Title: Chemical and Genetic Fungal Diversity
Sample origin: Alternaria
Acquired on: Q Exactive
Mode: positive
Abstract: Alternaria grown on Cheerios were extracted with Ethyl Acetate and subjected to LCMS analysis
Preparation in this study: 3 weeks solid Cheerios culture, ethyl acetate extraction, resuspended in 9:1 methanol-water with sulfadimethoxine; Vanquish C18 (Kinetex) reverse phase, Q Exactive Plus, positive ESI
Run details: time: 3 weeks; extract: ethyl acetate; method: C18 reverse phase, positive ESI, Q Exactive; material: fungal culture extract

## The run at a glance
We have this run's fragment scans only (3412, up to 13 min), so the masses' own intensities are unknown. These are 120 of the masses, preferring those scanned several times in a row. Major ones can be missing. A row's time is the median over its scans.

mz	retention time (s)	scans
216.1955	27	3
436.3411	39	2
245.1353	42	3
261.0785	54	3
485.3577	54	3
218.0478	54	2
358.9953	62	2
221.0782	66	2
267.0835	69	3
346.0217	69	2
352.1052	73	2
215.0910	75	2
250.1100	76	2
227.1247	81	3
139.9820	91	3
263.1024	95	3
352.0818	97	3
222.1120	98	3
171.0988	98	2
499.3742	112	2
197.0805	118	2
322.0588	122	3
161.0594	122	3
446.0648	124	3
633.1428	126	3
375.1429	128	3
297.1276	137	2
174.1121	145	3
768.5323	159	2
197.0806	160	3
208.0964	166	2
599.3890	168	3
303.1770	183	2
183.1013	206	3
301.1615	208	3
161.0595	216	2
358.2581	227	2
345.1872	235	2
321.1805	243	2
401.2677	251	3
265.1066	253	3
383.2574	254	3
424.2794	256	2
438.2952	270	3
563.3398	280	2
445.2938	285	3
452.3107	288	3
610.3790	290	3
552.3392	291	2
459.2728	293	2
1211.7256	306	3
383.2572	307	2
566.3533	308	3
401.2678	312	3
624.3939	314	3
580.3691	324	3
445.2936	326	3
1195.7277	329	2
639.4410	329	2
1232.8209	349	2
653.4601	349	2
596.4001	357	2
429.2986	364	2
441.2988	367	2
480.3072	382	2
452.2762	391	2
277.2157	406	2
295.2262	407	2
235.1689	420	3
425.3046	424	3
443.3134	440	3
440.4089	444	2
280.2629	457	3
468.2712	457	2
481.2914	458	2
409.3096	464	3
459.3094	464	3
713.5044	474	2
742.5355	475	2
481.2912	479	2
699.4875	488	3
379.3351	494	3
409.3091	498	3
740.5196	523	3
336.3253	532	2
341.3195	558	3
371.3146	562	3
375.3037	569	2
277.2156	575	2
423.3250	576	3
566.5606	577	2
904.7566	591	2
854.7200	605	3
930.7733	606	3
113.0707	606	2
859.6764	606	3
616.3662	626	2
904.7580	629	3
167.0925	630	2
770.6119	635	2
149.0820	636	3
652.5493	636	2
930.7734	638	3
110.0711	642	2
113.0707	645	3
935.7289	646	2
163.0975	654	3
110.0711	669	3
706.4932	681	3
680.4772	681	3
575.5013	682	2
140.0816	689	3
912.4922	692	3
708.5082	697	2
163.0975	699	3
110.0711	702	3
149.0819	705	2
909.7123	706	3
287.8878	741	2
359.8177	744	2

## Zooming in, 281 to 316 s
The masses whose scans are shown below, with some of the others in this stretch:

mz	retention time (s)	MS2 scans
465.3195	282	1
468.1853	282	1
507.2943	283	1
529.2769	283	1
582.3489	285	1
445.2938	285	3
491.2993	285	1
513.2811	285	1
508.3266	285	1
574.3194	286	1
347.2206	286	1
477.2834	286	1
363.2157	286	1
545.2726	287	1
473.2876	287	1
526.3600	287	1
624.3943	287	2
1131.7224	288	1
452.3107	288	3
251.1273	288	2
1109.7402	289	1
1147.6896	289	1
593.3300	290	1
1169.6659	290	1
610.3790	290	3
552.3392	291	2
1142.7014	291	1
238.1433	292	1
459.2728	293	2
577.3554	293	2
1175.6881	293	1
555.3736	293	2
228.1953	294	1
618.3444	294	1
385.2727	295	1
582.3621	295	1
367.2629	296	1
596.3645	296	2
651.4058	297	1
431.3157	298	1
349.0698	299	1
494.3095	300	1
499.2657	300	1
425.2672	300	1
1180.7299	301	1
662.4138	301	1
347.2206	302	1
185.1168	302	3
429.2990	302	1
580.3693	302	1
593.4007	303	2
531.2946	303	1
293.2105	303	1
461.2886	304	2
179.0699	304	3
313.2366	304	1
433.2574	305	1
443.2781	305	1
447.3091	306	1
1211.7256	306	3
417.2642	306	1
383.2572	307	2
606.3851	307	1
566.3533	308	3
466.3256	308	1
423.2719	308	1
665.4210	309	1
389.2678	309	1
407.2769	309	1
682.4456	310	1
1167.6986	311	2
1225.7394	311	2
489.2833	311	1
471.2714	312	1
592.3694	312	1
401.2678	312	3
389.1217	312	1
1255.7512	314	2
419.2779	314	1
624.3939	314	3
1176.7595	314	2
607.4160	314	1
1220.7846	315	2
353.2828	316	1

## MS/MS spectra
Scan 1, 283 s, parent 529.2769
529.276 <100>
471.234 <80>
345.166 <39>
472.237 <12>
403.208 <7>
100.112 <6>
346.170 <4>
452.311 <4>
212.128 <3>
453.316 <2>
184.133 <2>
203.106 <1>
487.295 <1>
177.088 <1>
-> C28H42NaO8+; most likely C28H42O8 as [M+Na]+. No structure assigned.
Peak assignments: 345.166 C18H26NaO5+ | 403.208 C21H32NaO6+ | 471.234 C25H36NaO7+ | 529.276 C28H42NaO8+ (precursor)

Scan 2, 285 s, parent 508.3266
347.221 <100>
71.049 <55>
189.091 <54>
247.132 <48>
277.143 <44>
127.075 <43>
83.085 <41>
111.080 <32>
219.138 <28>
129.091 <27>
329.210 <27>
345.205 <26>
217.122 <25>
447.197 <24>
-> C28H46NO7+; most likely C28H42O7 as [M+NH4]+. No structure assigned.
Peak assignments: 71.049 C4H7O+ | 83.085 C6H11+ | 111.080 C7H11O+ | 127.075 C7H11O2+ | 129.091 C7H13O2+ | 189.091 C12H13O2+ | 217.122 C14H17O2+ | 219.138 C14H19O2+ | 247.132 C15H19O3+ | 277.143 C16H21O4+ | 329.210 C21H29O3+ | 345.205 C21H29O4+ | 347.221 C21H31O4+

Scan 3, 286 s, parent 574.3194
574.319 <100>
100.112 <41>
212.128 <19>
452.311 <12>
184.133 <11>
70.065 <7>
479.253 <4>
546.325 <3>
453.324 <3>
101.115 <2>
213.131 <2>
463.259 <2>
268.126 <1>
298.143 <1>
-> C27H45N5NaO7+; most likely C27H45N5O7 as [M+Na]+. No structure assigned. Likely class: Peptidomimetics. This ion alone may not settle the call.
Peak assignments: 70.065 C4H8N+ | 100.112 C6H14N+ | 184.133 C10H18NO2+ | 212.128 C11H18NO3+ | 452.311 C24H42N3O5+ | 546.325 C26H45N5NaO6+ | 574.319 C27H45N5NaO7+ (precursor)

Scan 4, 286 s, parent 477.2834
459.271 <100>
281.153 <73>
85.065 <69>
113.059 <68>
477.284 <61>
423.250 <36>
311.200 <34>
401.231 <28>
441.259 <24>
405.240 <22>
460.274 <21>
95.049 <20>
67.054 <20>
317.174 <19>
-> C27H41O7+; most likely C27H40O7 as [M+H]+. No structure assigned.
Peak assignments: 67.054 C5H7+ | 85.065 C5H9O+ | 95.049 C6H7O+ | 113.059 C6H9O2+ | 311.200 C21H27O2+ | 317.174 C19H25O4+ | 401.231 C24H33O5+ | 405.240 C27H33O3+ | 477.284 C27H41O7+ (precursor)

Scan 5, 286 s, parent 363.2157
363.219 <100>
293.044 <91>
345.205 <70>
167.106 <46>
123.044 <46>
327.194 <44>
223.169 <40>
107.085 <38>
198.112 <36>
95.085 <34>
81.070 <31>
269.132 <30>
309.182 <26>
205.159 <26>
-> C21H31O5+; most likely C21H30O5 as [M+H]+. No structure assigned. Likely class: Prenol lipids.
Peak assignments: 81.070 C6H9+ | 95.085 C7H11+ | 107.085 C8H11+ | 123.044 C7H7O2+ | 167.106 C10H15O2+ | 205.159 C14H21O+ | 223.169 C14H23O2+ | 327.194 C21H27O3+ | 345.205 C21H29O4+ | 363.219 C21H31O5+ (precursor)

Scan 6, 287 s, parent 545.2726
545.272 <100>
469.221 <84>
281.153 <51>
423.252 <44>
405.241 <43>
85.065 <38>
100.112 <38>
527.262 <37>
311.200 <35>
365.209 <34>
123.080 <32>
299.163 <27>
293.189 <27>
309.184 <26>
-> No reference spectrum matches. Formula candidates: C29H38N4NaO5+, score 0.14. Neutral losses: H2O to 527.262, C6H12O6 to 365.209. Small ions: 123.080 C8H11O+, 100.112 C6H14N+, 85.065 C5H9O+.

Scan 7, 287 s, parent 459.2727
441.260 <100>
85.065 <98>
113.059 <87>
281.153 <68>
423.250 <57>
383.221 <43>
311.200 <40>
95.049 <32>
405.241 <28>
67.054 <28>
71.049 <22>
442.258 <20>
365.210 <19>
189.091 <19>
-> C27H39O6+; most likely C27H38O6 as [M+H]+. No structure assigned.
Peak assignments: 67.054 C5H7+ | 71.049 C4H7O+ | 85.065 C5H9O+ | 95.049 C6H7O+ | 113.059 C6H9O2+ | 189.091 C12H13O2+ | 281.153 C19H21O2+ | 311.200 C21H27O2+ | 365.210 C24H29O3+ | 383.221 C24H31O4+ | 405.241 C27H33O3+

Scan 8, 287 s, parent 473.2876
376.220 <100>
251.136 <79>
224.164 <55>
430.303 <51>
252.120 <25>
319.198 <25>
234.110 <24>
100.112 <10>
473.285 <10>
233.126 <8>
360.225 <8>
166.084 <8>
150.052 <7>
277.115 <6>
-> Best ion formula, uncertain: C28H41O6+. This scan alone may not settle the call. Much of the strong signal is not assigned to this ion.

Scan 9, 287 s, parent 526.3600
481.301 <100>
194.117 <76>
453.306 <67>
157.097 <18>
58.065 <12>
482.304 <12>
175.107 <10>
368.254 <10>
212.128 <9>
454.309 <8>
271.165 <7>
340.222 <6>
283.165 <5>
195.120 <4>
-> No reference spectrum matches. Formula: undetermined. Small ions: 157.097 C7H13N2O2+, 58.065 C3H8N+.

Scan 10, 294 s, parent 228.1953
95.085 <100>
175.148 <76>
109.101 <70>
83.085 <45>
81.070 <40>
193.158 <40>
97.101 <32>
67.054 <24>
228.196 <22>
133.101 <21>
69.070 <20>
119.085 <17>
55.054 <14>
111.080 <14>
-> The ion is C13H26NO2+.
Peak assignments: 55.054 C4H7+ | 67.054 C5H7+ | 69.070 C5H9+ | 81.070 C6H9+ | 83.085 C6H11+ | 95.085 C7H11+ | 97.101 C7H13+ | 109.101 C8H13+ | 111.080 C7H11O+ | 119.085 C9H11+ | 133.101 C10H13+ | 175.148 C13H19+ | 193.158 C13H21O+ | 228.196 C13H26NO2+ (precursor)

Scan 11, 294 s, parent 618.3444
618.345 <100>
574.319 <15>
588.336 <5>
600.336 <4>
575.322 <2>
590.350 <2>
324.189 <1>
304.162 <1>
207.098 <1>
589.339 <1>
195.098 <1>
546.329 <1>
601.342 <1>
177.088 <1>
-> C29H49N5NaO8+; most likely C29H49N5O8 as [M+Na]+. No structure assigned. Likely class: Peptidomimetics.
Peak assignments: 177.088 C9H14NaO2+ | 195.098 C9H16NaO3+ | 324.189 C14H27N3NaO4+ | 546.329 C28H44N5O6+ | 574.319 C27H45N5NaO7+ | 588.336 C28H47N5NaO7+ | 590.350 C28H49N5NaO7+ | 600.336 C29H47N5NaO7+ | 618.345 C29H49N5NaO8+ (precursor)

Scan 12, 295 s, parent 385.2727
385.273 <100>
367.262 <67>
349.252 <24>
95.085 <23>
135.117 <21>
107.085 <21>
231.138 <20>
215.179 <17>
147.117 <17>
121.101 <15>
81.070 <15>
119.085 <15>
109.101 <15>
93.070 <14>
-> The ion is C25H37O3+.
Peak assignments: 81.070 C6H9+ | 93.070 C7H9+ | 95.085 C7H11+ | 107.085 C8H11+ | 109.101 C8H13+ | 119.085 C9H11+ | 121.101 C9H13+ | 135.117 C10H15+ | 147.117 C11H15+ | 215.179 C16H23+ | 231.138 C15H19O2+ | 349.252 C25H33O+ | 367.262 C25H35O2+ | 385.273 C25H37O3+ (precursor)

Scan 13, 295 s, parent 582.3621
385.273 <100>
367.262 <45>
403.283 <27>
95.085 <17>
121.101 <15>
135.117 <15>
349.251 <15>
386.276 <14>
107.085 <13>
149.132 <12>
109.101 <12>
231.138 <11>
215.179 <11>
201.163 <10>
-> C31H52NO9+; most likely C31H48O9 as [M+NH4]+. No structure assigned.
Peak assignments: 95.085 C7H11+ | 107.085 C8H11+ | 109.101 C8H13+ | 121.101 C9H13+ | 135.117 C10H15+ | 149.132 C11H17+ | 201.163 C15H21+ | 215.179 C16H23+ | 231.138 C15H19O2+ | 385.273 C25H37O3+ | 403.283 C25H39O4+

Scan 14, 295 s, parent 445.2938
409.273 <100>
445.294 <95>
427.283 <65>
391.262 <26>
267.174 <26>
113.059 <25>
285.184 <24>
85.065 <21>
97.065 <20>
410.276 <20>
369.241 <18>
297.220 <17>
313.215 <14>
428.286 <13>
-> The ion is C27H41O5+.
Peak assignments: 85.065 C5H9O+ | 97.065 C6H9O+ | 113.059 C6H9O2+ | 267.174 C19H23O+ | 285.184 C19H25O2+ | 297.220 C21H29O+ | 313.215 C21H29O2+ | 369.241 C24H33O3+ | 391.262 C27H35O2+ | 409.273 C27H37O3+ | 427.283 C27H39O4+ | 445.294 C27H41O5+ (precursor)

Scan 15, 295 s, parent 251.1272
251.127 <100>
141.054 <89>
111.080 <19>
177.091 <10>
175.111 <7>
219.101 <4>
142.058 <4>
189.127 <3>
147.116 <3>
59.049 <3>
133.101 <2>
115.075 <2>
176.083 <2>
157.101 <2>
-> C14H19O4+; most likely C14H18O4 as [M+H]+. No structure assigned.
Peak assignments: 111.080 C7H11O+ | 141.054 C7H9O3+ | 175.111 C12H15O+ | 177.091 C11H13O2+ | 219.101 C13H15O3+ | 251.127 C14H19O4+ (precursor)

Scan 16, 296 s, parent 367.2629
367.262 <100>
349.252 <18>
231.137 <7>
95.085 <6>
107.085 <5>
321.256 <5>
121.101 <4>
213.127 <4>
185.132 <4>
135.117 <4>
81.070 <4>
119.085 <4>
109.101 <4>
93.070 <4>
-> The ion is C25H35O2+. Likely class: Prenol lipids.
Peak assignments: 81.070 C6H9+ | 93.070 C7H9+ | 95.085 C7H11+ | 107.085 C8H11+ | 109.101 C8H13+ | 119.085 C9H11+ | 121.101 C9H13+ | 135.117 C10H15+ | 185.132 C14H17+ | 213.127 C15H17O+ | 231.137 C15H19O2+ | 321.256 C24H33+ | 349.252 C25H33O+ | 367.262 C25H35O2+ (precursor)

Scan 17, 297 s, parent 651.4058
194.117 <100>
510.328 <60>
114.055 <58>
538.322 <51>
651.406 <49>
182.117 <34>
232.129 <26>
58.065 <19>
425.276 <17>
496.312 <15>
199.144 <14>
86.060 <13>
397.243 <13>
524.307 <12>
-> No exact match. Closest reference: Destruxin B, CCC(C)C1NC(=O)C2CCCN2C(=O)C(CC(C)C)OC(=O)CCNC(=O)C(C)N(C)C(=O)C(C(C)C)N(C)C1=O ([M+H]+ 594.3861), shifted by +57.0215 (+C2H3NO). So [M+H]+ of C32H54N6O8. The formula is firmer than the structure.
Peak assignments: 58.065 C3H8N+ | 86.060 C4H8NO+ | 114.055 C5H8NO2+ | 182.117 C10H16NO2+ | 194.117 C11H16NO2+ | 199.144 C10H19N2O2+ | 232.129 C9H18N3O4+ | 397.243 C19H33N4O5+ | 425.276 C21H37N4O5+ | 510.328 C25H44N5O6+ | 538.322 C26H44N5O7+ | 651.406 C32H55N6O8+ (precursor)

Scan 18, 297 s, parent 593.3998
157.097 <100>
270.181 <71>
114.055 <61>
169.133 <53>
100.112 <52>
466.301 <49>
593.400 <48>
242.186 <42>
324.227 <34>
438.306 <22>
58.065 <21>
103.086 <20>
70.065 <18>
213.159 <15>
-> C30H53N6O6+; most likely C30H52N6O6 as [M+H]+. No structure assigned.
Peak assignments: 58.065 C3H8N+ | 70.065 C4H8N+ | 100.112 C6H14N+ | 103.086 C4H11N2O+ | 114.055 C5H8NO2+ | 157.097 C7H13N2O2+ | 169.133 C9H17N2O+ | 213.159 C11H21N2O2+ | 242.186 C12H24N3O2+ | 270.181 C13H24N3O3+ | 324.227 C17H30N3O3+ | 438.306 C22H40N5O4+ | 466.301 C23H40N5O5+ | 593.400 C30H53N6O6+ (precursor)

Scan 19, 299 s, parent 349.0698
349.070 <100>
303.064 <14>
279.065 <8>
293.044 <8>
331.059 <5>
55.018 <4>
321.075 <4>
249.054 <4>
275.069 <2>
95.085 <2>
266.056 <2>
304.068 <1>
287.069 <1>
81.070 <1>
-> C20H13O6+; most likely C20H12O6 as [M+H]+. No structure assigned.
Peak assignments: 55.018 C3H3O+ | 249.054 C16H9O3+ | 266.056 C16H10O4+• | 275.069 C18H11O3+ | 279.065 C17H11O4+ | 287.069 C19H11O3+ | 293.044 C17H9O5+ | 303.064 C19H11O4+ | 321.075 C19H13O5+ | 331.059 C20H11O5+ | 349.070 C20H13O6+ (precursor)
Ranked candidates for C20H12O6 [M+H]+: Hortein, O=C1CCC(=O)c2c1c(O)c(O)c1c2-c2ccc(O)c3c(O)ccc-1c23: 20% | not listed: 80%

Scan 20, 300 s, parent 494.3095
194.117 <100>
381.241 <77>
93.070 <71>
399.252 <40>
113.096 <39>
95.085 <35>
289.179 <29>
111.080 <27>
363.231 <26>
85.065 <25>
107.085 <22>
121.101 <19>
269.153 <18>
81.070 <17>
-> The ion is C27H44NO7+.
Peak assignments: 81.070 C6H9+ | 85.065 C5H9O+ | 93.070 C7H9+ | 95.085 C7H11+ | 107.085 C8H11+ | 111.080 C7H11O+ | 113.096 C7H13O+ | 121.101 C9H13+ | 194.117 C11H16NO2+ | 269.153 C18H21O2+ | 289.179 C18H25O3+ | 363.231 C25H31O2+ | 381.241 C25H33O3+ | 399.252 C25H35O4+

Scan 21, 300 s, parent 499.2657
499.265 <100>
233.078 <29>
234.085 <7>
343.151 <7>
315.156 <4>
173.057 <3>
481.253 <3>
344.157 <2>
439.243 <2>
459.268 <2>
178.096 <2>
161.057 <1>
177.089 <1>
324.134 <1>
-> C27H40NaO7+; most likely C27H40O7 as [M+Na]+. No structure assigned.
Peak assignments: 173.057 C9H10NaO2+ | 233.078 C11H14NaO4+ | 234.085 C11H15NaO4+• | 315.156 C17H24NaO4+ | 343.151 C18H24NaO5+ | 499.265 C27H40NaO7+ (precursor)
Ranked candidates for C27H40O7 [M+Na]+: asnovolin I, COC(=O)CCC1(C)C(C(C)(C)O)CCC(C)C12CC1(C)C(C)=C(C(=O)OC)C(=O)C(C)=C1O2: 13% | not listed: 87%

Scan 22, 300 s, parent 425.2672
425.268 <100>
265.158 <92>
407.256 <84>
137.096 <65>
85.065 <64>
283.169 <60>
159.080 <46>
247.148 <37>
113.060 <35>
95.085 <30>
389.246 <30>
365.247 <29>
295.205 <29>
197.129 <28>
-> The ion is C27H37O4+.
Peak assignments: 85.065 C5H9O+ | 95.085 C7H11+ | 113.060 C6H9O2+ | 137.096 C9H13O+ | 159.080 C11H11O+ | 247.148 C19H19+ | 265.158 C19H21O+ | 283.169 C19H23O2+ | 295.205 C21H27O+ | 365.247 C25H33O2+ | 389.246 C27H33O2+ | 407.256 C27H35O3+ | 425.268 C27H37O4+ (precursor)

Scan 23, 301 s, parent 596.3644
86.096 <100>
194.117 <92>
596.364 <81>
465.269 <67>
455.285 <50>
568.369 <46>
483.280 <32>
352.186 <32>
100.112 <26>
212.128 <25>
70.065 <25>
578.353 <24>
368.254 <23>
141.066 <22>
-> Comes out with scan 11, and the two masses fit one molecule, C29H49N5O8, as [M+Na]+ there and [M+H]+ here. The ion is then C29H50N5O8+.
Peak assignments: 70.065 C4H8N+ | 86.096 C5H12N+ | 100.112 C6H14N+ | 141.066 C6H9N2O2+ | 194.117 C11H16NO2+ | 212.128 C11H18NO3+ | 352.186 C17H26N3O5+ | 368.254 C19H34N3O4+ | 455.285 C22H39N4O6+ | 465.269 C23H37N4O6+ | 483.280 C23H39N4O7+ | 568.369 C28H50N5O7+ | 578.353 C29H48N5O7+ | 596.364 C29H50N5O8+ (precursor)

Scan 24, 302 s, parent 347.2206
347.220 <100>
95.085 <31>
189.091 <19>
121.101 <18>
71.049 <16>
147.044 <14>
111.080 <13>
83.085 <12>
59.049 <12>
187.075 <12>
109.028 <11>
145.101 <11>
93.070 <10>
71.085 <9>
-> The ion is C21H31O4+.
Peak assignments: 59.049 C3H7O+ | 71.049 C4H7O+ | 71.085 C5H11+ | 83.085 C6H11+ | 93.070 C7H9+ | 95.085 C7H11+ | 109.028 C6H5O2+ | 111.080 C7H11O+ | 121.101 C9H13+ | 145.101 C11H13+ | 147.044 C9H7O2+ | 187.075 C12H11O2+ | 189.091 C12H13O2+ | 347.220 C21H31O4+ (precursor)

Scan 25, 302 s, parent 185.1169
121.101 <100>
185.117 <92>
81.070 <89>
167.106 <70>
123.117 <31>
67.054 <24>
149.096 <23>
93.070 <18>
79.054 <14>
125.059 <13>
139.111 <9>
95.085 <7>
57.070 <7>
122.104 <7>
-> C10H17O3+; most likely C10H16O3 as [M+H]+. No structure assigned.
Peak assignments: 57.070 C4H9+ | 67.054 C5H7+ | 79.054 C6H7+ | 81.070 C6H9+ | 93.070 C7H9+ | 95.085 C7H11+ | 121.101 C9H13+ | 123.117 C9H15+ | 125.059 C7H9O2+ | 139.111 C9H15O+ | 149.096 C10H13O+ | 167.106 C10H15O2+ | 185.117 C10H17O3+ (precursor)

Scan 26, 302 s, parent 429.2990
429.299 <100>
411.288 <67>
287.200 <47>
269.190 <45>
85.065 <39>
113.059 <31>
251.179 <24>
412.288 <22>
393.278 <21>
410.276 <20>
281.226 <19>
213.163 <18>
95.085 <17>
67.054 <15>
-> The ion is C27H41O4+.
Peak assignments: 67.054 C5H7+ | 85.065 C5H9O+ | 95.085 C7H11+ | 113.059 C6H9O2+ | 213.163 C16H21+ | 251.179 C19H23+ | 269.190 C19H25O+ | 281.226 C21H29+ | 287.200 C19H27O2+ | 393.278 C27H37O2+ | 411.288 C27H39O3+ | 429.299 C27H41O4+ (precursor)

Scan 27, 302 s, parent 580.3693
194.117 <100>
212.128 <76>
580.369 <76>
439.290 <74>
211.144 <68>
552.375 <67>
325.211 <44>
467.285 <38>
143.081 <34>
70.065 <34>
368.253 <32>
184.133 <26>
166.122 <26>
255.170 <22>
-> The ion is C29H50N5O7+. Likely class: Peptidomimetics.
Peak assignments: 70.065 C4H8N+ | 143.081 C6H11N2O2+ | 166.122 C10H16NO+ | 184.133 C10H18NO2+ | 194.117 C11H16NO2+ | 211.144 C11H19N2O2+ | 212.128 C11H18NO3+ | 255.170 C13H23N2O3+ | 325.211 C17H29N2O4+ | 368.253 C19H34N3O4+ | 439.290 C22H39N4O5+ | 467.285 C23H39N4O6+ | 552.375 C28H50N5O6+ | 580.369 C29H50N5O7+ (precursor)

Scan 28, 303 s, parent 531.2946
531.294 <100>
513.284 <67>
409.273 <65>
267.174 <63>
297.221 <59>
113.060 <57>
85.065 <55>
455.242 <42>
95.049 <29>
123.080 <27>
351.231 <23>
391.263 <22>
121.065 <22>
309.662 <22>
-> The ion is C30H43O8+.
Peak assignments: 85.065 C5H9O+ | 95.049 C6H7O+ | 113.060 C6H9O2+ | 121.065 C8H9O+ | 123.080 C8H11O+ | 267.174 C19H23O+ | 297.221 C21H29O+ | 351.231 C24H31O2+ | 391.263 C27H35O2+ | 409.273 C27H37O3+ | 455.242 C27H35O6+ | 513.284 C30H41O7+ | 531.294 C30H43O8+ (precursor)

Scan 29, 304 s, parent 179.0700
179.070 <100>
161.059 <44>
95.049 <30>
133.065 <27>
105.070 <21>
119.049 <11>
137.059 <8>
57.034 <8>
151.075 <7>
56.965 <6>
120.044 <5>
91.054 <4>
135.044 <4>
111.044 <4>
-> C10H11O3+; most likely C10H10O3 as [M+H]+. No structure assigned.
Peak assignments: 57.034 C3H5O+ | 91.054 C7H7+ | 95.049 C6H7O+ | 105.070 C8H9+ | 111.044 C6H7O2+ | 119.049 C8H7O+ | 133.065 C9H9O+ | 135.044 C8H7O2+ | 137.059 C8H9O2+ | 151.075 C9H11O2+ | 161.059 C10H9O2+ | 179.070 C10H11O3+ (precursor)

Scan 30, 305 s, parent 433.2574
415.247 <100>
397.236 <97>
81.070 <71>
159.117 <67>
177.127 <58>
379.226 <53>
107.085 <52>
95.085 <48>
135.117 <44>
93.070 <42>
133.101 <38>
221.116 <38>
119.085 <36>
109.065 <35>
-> The ion is C25H37O6+.
Peak assignments: 81.070 C6H9+ | 93.070 C7H9+ | 95.085 C7H11+ | 107.085 C8H11+ | 109.065 C7H9O+ | 119.085 C9H11+ | 133.101 C10H13+ | 135.117 C10H15+ | 159.117 C12H15+ | 177.127 C12H17O+ | 221.116 C13H17O3+ | 379.226 C25H31O3+ | 397.236 C25H33O4+ | 415.247 C25H35O5+

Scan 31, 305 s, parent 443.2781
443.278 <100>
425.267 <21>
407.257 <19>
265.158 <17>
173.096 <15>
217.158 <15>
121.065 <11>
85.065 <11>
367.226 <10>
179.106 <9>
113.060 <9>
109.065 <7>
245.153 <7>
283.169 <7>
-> The ion is C27H39O5+.
Peak assignments: 85.065 C5H9O+ | 109.065 C7H9O+ | 113.060 C6H9O2+ | 121.065 C8H9O+ | 173.096 C12H13O+ | 179.106 C11H15O2+ | 217.158 C15H21O+ | 245.153 C16H21O2+ | 265.158 C19H21O+ | 283.169 C19H23O2+ | 367.226 C24H31O3+ | 407.257 C27H35O3+ | 425.267 C27H37O4+ | 443.278 C27H39O5+ (precursor)

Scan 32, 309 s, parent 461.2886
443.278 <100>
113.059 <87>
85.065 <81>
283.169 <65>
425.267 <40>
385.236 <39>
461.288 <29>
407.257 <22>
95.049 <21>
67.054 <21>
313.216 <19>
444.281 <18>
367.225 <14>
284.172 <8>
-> The ion is C27H41O6+.
Peak assignments: 67.054 C5H7+ | 85.065 C5H9O+ | 95.049 C6H7O+ | 113.059 C6H9O2+ | 283.169 C19H23O2+ | 313.216 C21H29O2+ | 367.225 C24H31O3+ | 385.236 C24H33O4+ | 407.257 C27H35O3+ | 425.267 C27H37O4+ | 443.278 C27H39O5+ | 461.288 C27H41O6+ (precursor)

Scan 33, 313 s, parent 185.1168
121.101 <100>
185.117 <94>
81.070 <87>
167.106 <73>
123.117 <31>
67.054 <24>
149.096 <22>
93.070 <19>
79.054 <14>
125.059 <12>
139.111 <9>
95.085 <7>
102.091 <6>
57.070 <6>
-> C10H17O3+; most likely C10H16O3 as [M+H]+. No structure assigned.
Peak assignments: 57.070 C4H9+ | 67.054 C5H7+ | 79.054 C6H7+ | 81.070 C6H9+ | 93.070 C7H9+ | 95.085 C7H11+ | 121.101 C9H13+ | 123.117 C9H15+ | 125.059 C7H9O2+ | 139.111 C9H15O+ | 149.096 C10H13O+ | 167.106 C10H15O2+ | 185.117 C10H17O3+ (precursor)

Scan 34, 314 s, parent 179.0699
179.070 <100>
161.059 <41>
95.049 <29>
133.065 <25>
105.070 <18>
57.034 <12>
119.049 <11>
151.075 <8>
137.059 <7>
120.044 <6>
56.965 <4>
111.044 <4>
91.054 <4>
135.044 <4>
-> C10H11O3+; most likely C10H10O3 as [M+H]+. No structure assigned.
Peak assignments: 57.034 C3H5O+ | 91.054 C7H7+ | 95.049 C6H7O+ | 105.070 C8H9+ | 111.044 C6H7O2+ | 119.049 C8H7O+ | 133.065 C9H9O+ | 135.044 C8H7O2+ | 137.059 C8H9O2+ | 151.075 C9H11O2+ | 161.059 C10H9O2+ | 179.070 C10H11O3+ (precursor)

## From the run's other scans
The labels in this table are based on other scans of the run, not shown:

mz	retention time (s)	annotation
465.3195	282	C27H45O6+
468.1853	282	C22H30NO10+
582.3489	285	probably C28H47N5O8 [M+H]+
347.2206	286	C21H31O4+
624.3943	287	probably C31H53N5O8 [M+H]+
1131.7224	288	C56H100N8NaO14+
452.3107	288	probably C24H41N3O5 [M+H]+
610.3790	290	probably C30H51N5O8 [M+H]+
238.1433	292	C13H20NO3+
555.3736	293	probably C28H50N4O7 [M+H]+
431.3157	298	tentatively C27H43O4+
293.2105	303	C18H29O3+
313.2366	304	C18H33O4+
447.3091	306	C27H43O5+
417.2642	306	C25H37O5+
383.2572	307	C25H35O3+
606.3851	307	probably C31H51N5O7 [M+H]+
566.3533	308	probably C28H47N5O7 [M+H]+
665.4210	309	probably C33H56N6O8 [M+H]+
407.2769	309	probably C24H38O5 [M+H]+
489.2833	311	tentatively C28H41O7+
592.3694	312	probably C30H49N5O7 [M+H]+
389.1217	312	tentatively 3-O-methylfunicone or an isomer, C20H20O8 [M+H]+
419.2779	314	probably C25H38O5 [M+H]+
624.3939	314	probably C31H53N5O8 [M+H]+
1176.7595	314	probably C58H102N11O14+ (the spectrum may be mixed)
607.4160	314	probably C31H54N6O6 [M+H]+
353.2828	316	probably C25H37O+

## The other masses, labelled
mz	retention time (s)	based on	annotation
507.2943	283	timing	probably [M+H]+ of the molecule that gives 529.2769 (C28H42O8)
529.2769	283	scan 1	probably C28H42O8 [M+Na]+
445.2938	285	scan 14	C27H41O5+
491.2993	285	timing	probably [M+H]+ of the molecule that gives 508.3266 (C28H42O7)
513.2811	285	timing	probably [M+Na]+ of the molecule that gives 508.3266 (C28H42O7)
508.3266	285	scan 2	probably C28H42O7 [M+NH4]+
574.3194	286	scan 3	probably C27H45N5O7 [M+Na]+
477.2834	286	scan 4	probably C27H40O7 [M+H]+
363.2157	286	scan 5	probably C21H30O5 [M+H]+
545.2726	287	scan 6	unknown
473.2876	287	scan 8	tentatively C28H41O6+ (the spectrum may be mixed)
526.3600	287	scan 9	unknown
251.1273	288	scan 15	probably C14H18O4 [M+H]+
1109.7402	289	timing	probably [2M+H]+ of the molecule that gives 555.3736 (C28H50N4O7)
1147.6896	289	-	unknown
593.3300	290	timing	probably [M+K]+ of the molecule that gives 555.3736 (C28H50N4O7)
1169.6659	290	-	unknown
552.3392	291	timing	probably [M+H]+ of the molecule that gives 574.3194 (C27H45N5O7)
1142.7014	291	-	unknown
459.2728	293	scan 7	probably C27H38O6 [M+H]+
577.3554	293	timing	probably [M+Na]+ of the molecule that gives 555.3736 (C28H50N4O7)
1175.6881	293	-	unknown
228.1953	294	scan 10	C13H26NO2+
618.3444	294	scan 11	probably C29H49N5O8 [M+Na]+
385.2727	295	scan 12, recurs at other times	C25H37O3+ (perhaps background, or a peak's tail)
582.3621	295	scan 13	probably C31H48O9 [M+NH4]+
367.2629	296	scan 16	C25H35O2+
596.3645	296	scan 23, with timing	probably [M+H]+ of the molecule that gives 618.3444 (C29H49N5O8)
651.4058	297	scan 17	probably C32H54N6O8 [M+H]+
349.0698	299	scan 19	probably C20H12O6 [M+H]+
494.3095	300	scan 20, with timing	probably [M+NH4]+ of the molecule that gives 499.2657 (C27H40O7)
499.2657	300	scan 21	probably C27H40O7 [M+Na]+
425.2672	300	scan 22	C27H37O4+
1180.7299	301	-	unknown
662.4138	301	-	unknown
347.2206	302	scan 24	C21H31O4+
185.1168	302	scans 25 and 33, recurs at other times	probably C10H16O3 [M+H]+ (perhaps background, or a peak's tail)
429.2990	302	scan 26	C27H41O4+
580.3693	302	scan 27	C29H50N5O7+
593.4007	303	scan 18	probably C30H52N6O6 [M+H]+
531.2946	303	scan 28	C30H43O8+
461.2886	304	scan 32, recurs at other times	C27H41O6+ (perhaps background, or a peak's tail)
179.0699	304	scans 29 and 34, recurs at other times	probably C10H10O3 [M+H]+ (perhaps background, or a peak's tail)
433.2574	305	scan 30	C25H37O6+
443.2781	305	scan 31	C27H39O5+
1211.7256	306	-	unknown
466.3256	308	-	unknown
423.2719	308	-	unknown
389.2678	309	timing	probably [M+H-H2O]+ of the molecule that gives 407.2769 (C24H38O5)
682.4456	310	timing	probably [M+NH4]+ of the molecule that gives 665.4210 (C33H56N6O8)
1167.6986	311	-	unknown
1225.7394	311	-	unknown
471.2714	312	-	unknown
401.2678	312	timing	probably [M+H-H2O]+ of the molecule that gives 419.2779 (C25H38O5)
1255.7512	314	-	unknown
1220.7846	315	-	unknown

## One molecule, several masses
- At 283 s, 2 masses probably come from one molecule, C28H42O8: 529.2769 [M+Na]+ and 507.2943 [M+H]+.
- At 285 s, 3 masses probably come from one molecule, C28H42O7: 508.3266 [M+NH4]+, 491.2993 [M+H]+ and 513.2811 [M+Na]+.
- At 286 s, 2 masses probably come from one molecule, C27H45N5O7: 574.3194 [M+Na]+ and 552.3392 [M+H]+.
- At 293 s, 4 masses probably come from one molecule, C28H50N4O7: 555.3736 [M+H]+, 577.3554 [M+Na]+, 593.3300 [M+K]+ and 1109.7402 [2M+H]+.
- At 294 s, 2 masses probably come from one molecule, C29H49N5O8: 618.3444 [M+Na]+ and 596.3645 [M+H]+.
- At 300 s, 2 masses probably come from one molecule, C27H40O7: 499.2657 [M+Na]+ and 494.3095 [M+NH4]+.
- At 309 s, 2 masses probably come from one molecule, C33H56N6O8: 665.4210 [M+H]+ and 682.4456 [M+NH4]+.
- At 309 s, 2 masses probably come from one molecule, C24H38O5: 407.2769 [M+H]+ and 389.2678 [M+H-H2O]+.
- At 314 s, 2 masses probably come from one molecule, C25H38O5: 419.2779 [M+H]+ and 401.2678 [M+H-H2O]+.